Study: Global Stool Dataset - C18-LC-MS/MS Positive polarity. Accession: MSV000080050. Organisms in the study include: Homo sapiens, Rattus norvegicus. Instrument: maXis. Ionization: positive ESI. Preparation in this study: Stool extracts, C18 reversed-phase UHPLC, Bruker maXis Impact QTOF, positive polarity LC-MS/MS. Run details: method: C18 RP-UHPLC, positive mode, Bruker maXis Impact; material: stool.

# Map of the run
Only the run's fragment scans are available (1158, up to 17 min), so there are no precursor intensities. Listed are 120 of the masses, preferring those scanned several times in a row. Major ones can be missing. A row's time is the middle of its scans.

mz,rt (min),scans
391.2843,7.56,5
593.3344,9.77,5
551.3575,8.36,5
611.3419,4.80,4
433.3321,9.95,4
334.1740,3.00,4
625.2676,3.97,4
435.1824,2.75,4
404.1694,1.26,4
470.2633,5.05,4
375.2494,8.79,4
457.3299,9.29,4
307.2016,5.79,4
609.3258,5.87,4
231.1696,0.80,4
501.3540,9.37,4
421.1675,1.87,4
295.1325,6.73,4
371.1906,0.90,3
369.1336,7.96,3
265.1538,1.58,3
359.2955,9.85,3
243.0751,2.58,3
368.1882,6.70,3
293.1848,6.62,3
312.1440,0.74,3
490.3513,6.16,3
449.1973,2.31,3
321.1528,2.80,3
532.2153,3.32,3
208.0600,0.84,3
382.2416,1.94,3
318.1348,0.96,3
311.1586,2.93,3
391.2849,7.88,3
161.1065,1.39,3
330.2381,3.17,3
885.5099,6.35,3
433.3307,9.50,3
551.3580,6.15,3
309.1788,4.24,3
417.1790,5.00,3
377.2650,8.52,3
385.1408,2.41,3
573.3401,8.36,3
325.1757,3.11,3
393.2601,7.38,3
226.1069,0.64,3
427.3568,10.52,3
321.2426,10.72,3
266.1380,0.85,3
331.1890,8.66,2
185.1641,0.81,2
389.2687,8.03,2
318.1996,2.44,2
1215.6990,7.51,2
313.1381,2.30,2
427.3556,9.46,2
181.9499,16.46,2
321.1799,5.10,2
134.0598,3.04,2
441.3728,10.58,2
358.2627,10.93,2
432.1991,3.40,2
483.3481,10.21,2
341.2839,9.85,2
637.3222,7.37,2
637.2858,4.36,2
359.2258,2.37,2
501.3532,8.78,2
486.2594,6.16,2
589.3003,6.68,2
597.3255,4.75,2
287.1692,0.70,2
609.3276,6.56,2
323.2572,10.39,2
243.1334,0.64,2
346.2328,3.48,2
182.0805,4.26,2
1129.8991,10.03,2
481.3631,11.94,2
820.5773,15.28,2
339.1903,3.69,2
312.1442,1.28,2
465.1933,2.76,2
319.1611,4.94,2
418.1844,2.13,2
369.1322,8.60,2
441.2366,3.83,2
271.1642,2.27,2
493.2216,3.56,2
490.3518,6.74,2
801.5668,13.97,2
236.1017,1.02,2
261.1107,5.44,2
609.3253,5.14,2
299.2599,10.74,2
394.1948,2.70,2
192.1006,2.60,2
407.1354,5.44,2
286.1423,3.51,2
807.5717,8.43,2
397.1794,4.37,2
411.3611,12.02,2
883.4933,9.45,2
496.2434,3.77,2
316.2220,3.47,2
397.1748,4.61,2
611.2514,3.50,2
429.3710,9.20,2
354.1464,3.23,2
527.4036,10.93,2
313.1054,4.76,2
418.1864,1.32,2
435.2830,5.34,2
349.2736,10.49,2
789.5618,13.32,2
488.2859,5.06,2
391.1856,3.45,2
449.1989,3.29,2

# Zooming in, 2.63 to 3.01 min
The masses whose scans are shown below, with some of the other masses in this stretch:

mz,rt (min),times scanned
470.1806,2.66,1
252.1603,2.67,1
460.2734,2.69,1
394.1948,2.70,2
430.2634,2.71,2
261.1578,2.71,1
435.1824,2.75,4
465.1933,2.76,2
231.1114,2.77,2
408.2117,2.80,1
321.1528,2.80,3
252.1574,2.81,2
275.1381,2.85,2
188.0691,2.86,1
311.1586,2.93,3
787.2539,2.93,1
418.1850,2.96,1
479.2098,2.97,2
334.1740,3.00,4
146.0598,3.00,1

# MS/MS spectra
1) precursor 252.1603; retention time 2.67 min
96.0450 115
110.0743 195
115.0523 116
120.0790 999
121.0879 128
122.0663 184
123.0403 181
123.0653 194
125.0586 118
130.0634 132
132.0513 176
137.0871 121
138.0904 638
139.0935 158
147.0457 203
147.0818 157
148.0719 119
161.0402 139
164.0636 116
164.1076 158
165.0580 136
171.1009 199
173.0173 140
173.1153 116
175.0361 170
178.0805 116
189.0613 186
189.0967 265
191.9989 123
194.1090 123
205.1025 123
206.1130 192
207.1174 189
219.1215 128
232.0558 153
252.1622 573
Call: Low-mass fragments fit 164.1076 C10H14NO+, 96.0450 C5H6NO+. Candidate ion formulas, none certain: C14H22NO3+, score 0.11.

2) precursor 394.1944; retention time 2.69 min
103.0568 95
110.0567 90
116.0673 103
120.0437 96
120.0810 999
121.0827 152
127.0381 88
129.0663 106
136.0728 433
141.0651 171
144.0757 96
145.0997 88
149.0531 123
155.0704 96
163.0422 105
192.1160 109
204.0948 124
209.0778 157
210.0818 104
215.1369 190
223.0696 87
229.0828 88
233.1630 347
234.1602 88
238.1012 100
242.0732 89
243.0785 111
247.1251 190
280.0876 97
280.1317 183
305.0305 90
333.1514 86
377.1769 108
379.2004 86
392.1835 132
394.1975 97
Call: C19H28N3O6+; most likely C19H27N3O6 as [M+H]+. No structure assigned. A better scan would help confirm this.
Assigned peaks:
  120.0437 = C7H6NO+
  120.0810 = C8H10N+
  127.0381 = C6H7O3+
  129.0663 = C5H9N2O2+
  141.0651 = C6H9N2O2+
  144.0757 = C5H10N3O2+
  145.0997 = C11H13+
  155.0704 = C8H11O3+
  215.1369 = C10H19N2O3+
  223.0696 = C10H11N2O4+
  233.1630 = C14H21N2O+
  234.1602 = C13H20N3O+
  238.1012 = C7H16N3O6+
  280.1317 = C18H18NO2+
  394.1975 = C19H28N3O6+ precursor
Possible structures for C19H27N3O6 [M+H]+ (probability):
  Leu-Phe-Asp, CC(C)CC(N)C(=O)NC(Cc1ccccc1)C(=O)NC(CC(=O)O)C(=O)O, p=0.06
  Phe-Leu-Asp, CC(C)CC(NC(=O)C(N)Cc1ccccc1)C(=O)NC(CC(=O)O)C(=O)O, p=0.04
  Phe-Glu-Val, CC(C)C(NC(=O)C(CCC(=O)O)NC(=O)C(N)Cc1ccccc1)C(=O)O, p=0.03
  Phe-Ile-Asp, CCC(C)C(NC(=O)C(N)Cc1ccccc1)C(=O)NC(CC(=O)O)C(=O)O, p=0.03
  something else, p=0.84

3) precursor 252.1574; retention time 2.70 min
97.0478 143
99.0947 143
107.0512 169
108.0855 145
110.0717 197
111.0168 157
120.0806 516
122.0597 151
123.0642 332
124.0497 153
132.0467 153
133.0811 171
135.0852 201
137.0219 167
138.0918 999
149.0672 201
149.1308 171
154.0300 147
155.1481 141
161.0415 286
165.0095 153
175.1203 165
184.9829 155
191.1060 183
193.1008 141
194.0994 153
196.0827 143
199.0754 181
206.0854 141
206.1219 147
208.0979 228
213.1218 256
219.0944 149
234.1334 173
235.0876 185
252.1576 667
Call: Low-mass fragments fit 120.0806 C8H10N+.

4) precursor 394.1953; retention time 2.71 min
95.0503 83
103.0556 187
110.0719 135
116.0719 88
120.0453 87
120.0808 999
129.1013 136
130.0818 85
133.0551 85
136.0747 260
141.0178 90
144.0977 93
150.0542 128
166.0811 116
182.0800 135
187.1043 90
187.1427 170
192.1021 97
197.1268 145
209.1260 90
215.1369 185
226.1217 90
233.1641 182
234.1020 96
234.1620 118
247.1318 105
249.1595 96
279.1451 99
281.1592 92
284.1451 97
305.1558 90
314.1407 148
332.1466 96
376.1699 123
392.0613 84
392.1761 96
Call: C19H28N3O6+; most likely C19H27N3O6 as [M+H]+. No structure assigned. A better scan would help confirm this.
Assigned peaks:
  120.0808 = C8H10N+
  129.1013 = C6H13N2O+
  136.0747 = C8H10NO+
  141.0178 = C6H5O4+
  150.0542 = C8H8NO2+
  166.0811 = C4H12N3O4+
  182.0800 = C9H12NO3+
  187.1427 = C9H19N2O2+
  192.1021 = C11H14NO2+
  197.1268 = C10H17N2O2+
  209.1260 = C11H17N2O2+
  215.1369 = C10H19N2O3+
  226.1217 = C15H16NO+
  233.1641 = C14H21N2O+
  247.1318 = C15H19O3+
  249.1595 = C14H21N2O2+
  332.1466 = C18H22NO5+ loss of CH6N2O
Possible structures for C19H27N3O6 [M+H]+ (probability):
  Leu-Phe-Asp, CC(C)CC(N)C(=O)NC(Cc1ccccc1)C(=O)NC(CC(=O)O)C(=O)O, p=0.06
  Phe-Leu-Asp, CC(C)CC(NC(=O)C(N)Cc1ccccc1)C(=O)NC(CC(=O)O)C(=O)O, p=0.04
  Phe-Glu-Val, CC(C)C(NC(=O)C(CCC(=O)O)NC(=O)C(N)Cc1ccccc1)C(=O)O, p=0.03
  Phe-Ile-Asp, CCC(C)C(NC(=O)C(N)Cc1ccccc1)C(=O)NC(CC(=O)O)C(=O)O, p=0.03
  something else, p=0.84

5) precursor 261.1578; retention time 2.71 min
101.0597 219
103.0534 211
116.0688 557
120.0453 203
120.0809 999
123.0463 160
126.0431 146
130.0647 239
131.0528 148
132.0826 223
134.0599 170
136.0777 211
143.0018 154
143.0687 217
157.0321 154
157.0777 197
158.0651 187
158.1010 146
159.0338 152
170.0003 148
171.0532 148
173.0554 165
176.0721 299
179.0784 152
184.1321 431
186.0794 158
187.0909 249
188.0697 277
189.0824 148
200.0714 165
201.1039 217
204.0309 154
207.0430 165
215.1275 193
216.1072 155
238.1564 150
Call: Ion formula probably C15H21N2O2+. A better scan would help confirm this. Some main peaks are unassigned, so the spectrum may be mixed.

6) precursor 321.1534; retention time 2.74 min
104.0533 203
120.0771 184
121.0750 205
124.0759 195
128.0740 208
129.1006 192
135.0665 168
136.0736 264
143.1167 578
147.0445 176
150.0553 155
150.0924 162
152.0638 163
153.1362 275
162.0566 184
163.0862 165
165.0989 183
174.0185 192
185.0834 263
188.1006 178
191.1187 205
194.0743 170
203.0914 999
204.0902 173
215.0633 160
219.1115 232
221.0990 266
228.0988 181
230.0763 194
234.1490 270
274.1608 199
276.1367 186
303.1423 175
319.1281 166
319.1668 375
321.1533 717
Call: Neutral losses: H2O to 303.1423. Low-mass fragments fit 124.0759 C7H10NO+.

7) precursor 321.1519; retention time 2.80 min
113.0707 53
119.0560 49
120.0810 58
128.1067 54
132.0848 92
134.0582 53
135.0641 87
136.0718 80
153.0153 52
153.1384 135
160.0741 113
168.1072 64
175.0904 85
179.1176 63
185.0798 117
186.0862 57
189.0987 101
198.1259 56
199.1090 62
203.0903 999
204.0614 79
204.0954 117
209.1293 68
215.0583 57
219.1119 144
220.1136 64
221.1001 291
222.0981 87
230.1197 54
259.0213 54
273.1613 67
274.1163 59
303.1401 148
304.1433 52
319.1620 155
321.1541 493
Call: Neutral losses: H2O to 303.1401. Low-mass fragments fit 153.1384 C9H17N2+, 120.0810 C8H10N+, 113.0707 C5H9N2O+.

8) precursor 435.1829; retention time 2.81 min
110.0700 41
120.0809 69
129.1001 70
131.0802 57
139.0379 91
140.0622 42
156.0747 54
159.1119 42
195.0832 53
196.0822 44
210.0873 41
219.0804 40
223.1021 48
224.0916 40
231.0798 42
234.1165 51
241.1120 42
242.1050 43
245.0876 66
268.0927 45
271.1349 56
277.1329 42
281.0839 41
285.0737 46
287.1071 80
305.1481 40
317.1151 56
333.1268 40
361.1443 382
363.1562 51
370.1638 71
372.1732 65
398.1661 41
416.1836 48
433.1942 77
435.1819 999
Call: Low-mass fragments fit 131.0802 C5H11N2O2+, 120.0809 C8H10N+.

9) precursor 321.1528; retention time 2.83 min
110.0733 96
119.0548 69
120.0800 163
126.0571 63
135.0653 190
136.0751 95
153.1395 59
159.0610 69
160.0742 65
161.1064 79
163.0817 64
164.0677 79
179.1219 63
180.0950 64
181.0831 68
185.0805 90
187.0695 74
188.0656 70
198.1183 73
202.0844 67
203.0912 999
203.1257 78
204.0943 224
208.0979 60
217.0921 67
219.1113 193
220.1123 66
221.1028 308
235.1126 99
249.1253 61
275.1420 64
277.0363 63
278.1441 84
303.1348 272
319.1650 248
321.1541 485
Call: Low-mass fragments fit 161.1064 C10H13N2+, 120.0800 C8H10N+.

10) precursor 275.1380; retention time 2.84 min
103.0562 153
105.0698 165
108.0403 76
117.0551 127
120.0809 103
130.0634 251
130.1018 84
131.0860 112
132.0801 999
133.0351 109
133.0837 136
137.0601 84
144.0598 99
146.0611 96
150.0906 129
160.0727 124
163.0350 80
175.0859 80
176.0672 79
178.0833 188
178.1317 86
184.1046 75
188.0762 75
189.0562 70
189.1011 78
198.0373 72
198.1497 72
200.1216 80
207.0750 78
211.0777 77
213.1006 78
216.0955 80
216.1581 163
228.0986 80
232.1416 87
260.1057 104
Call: Ion formula probably C15H19N2O3+.
Assigned peaks:
  105.0698 = C8H9+
  117.0551 = C5H9O3+
  120.0809 = C8H10N+
  130.0634 = C9H8N+
  131.0860 = C10H11+
  132.0801 = C9H10N+
  137.0601 = C8H9O2+
  150.0906 = C9H12NO+
  175.0859 = C10H11N2O+
  189.1011 = C11H13N2O+ loss of C4H6O2
  207.0750 = C10H11N2O3+ loss of C5H8
  213.1006 = C13H13N2O+ loss of C2H6O2

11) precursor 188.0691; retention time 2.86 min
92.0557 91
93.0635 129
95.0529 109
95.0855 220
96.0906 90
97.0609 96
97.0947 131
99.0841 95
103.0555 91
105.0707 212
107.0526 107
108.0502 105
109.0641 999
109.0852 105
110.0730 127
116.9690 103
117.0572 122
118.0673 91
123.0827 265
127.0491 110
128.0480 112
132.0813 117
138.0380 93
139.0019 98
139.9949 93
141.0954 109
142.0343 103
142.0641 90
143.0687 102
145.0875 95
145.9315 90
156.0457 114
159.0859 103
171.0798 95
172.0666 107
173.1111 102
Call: Neutral losses: C2H4O2 to 128.0480. Candidate ion formulas, none certain: C11H10NO2+, score 0.64. If C11H10NO2+: assigned product ions: 142.0641 C10H8N+, 132.0813 C9H10N+, 128.0480 C9H6N+, 105.0707 C8H9+.

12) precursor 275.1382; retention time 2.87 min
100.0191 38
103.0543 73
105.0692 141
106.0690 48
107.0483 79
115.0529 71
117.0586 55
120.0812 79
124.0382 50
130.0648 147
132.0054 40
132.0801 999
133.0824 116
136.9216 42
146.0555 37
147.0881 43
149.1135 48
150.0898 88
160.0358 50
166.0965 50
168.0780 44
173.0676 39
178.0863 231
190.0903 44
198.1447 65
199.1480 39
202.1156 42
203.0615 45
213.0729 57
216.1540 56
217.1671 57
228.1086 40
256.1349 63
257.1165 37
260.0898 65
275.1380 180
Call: C15H19N2O3+; most likely C15H18N2O3 as [M+H]+. No structure assigned.
Assigned peaks:
  103.0543 = C8H7+
  105.0692 = C8H9+
  107.0483 = C7H7O+
  115.0529 = C9H7+
  120.0812 = C8H10N+
  124.0382 = C6H6NO2+
  130.0648 = C9H8N+
  132.0801 = C9H10N+
  150.0898 = C9H12NO+
  178.0863 = C10H12NO2+ loss of C5H7NO
  275.1380 = C15H19N2O3+ precursor

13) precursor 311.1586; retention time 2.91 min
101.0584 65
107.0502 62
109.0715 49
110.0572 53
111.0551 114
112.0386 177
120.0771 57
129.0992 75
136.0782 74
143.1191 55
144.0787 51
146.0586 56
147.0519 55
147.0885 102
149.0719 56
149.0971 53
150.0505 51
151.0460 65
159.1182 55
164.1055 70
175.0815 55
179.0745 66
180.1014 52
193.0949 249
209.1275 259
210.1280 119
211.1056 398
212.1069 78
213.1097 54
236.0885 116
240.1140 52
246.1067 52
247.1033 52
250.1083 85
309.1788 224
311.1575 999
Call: Low-mass fragments fit 112.0386 C5H6NO2+, 111.0551 C5H7N2O+. Candidate ion formulas, none certain: C15H23N2O5+, score 0.23.

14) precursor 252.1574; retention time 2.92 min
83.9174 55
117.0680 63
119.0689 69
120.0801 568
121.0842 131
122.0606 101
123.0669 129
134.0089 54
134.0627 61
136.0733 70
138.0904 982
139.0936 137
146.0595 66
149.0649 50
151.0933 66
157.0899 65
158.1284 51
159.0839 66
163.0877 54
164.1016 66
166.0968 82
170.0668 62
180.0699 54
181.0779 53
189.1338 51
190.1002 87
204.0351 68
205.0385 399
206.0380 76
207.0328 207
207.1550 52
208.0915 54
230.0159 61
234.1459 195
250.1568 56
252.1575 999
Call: Ion formula probably C14H22NO3+. A better scan would help confirm this.
Assigned peaks:
  119.0689 = C5H11O3+
  120.0801 = C8H10N+
  122.0606 = C7H8NO+
  138.0904 = C8H12NO+
  252.1575 = C14H22NO3+ precursor

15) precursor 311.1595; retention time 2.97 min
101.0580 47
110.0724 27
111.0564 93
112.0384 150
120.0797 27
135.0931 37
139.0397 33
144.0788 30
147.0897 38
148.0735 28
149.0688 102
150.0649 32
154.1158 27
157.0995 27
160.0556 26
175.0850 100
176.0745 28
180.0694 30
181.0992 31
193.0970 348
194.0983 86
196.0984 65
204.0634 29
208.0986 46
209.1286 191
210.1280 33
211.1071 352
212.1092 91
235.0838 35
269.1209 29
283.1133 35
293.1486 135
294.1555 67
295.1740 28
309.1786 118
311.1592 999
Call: Ion formula probably C15H23N2O5+.
Assigned peaks:
  101.0580 = C5H9O2+
  112.0384 = C5H6NO2+
  120.0797 = C8H10N+
  144.0788 = C10H10N+
  157.0995 = C12H13+
  175.0850 = C10H11N2O+
  181.0992 = C14H13+
  193.0970 = C10H13N2O2+
  209.1286 = C11H17N2O2+
  211.1071 = C10H15N2O3+
  293.1486 = C15H21N2O4+ loss of H2O
  311.1592 = C15H23N2O5+ precursor

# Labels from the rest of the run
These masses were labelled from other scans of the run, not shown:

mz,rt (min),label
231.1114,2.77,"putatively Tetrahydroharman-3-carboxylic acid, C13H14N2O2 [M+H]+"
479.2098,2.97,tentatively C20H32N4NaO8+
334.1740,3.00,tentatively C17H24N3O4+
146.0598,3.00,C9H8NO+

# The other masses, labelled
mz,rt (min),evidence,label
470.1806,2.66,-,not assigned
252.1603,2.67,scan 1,not assigned
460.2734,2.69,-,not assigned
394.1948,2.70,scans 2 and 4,probably C19H27N3O6 [M+H]+
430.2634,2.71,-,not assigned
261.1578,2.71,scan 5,tentatively C15H21N2O2+ (the spectrum may be mixed)
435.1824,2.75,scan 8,not assigned
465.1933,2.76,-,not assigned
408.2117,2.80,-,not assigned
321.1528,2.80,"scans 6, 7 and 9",not assigned
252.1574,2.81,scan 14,tentatively C14H22NO3+
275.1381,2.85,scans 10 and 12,probably C15H18N2O3 [M+H]+
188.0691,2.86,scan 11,not assigned
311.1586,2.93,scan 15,tentatively C15H23N2O5+
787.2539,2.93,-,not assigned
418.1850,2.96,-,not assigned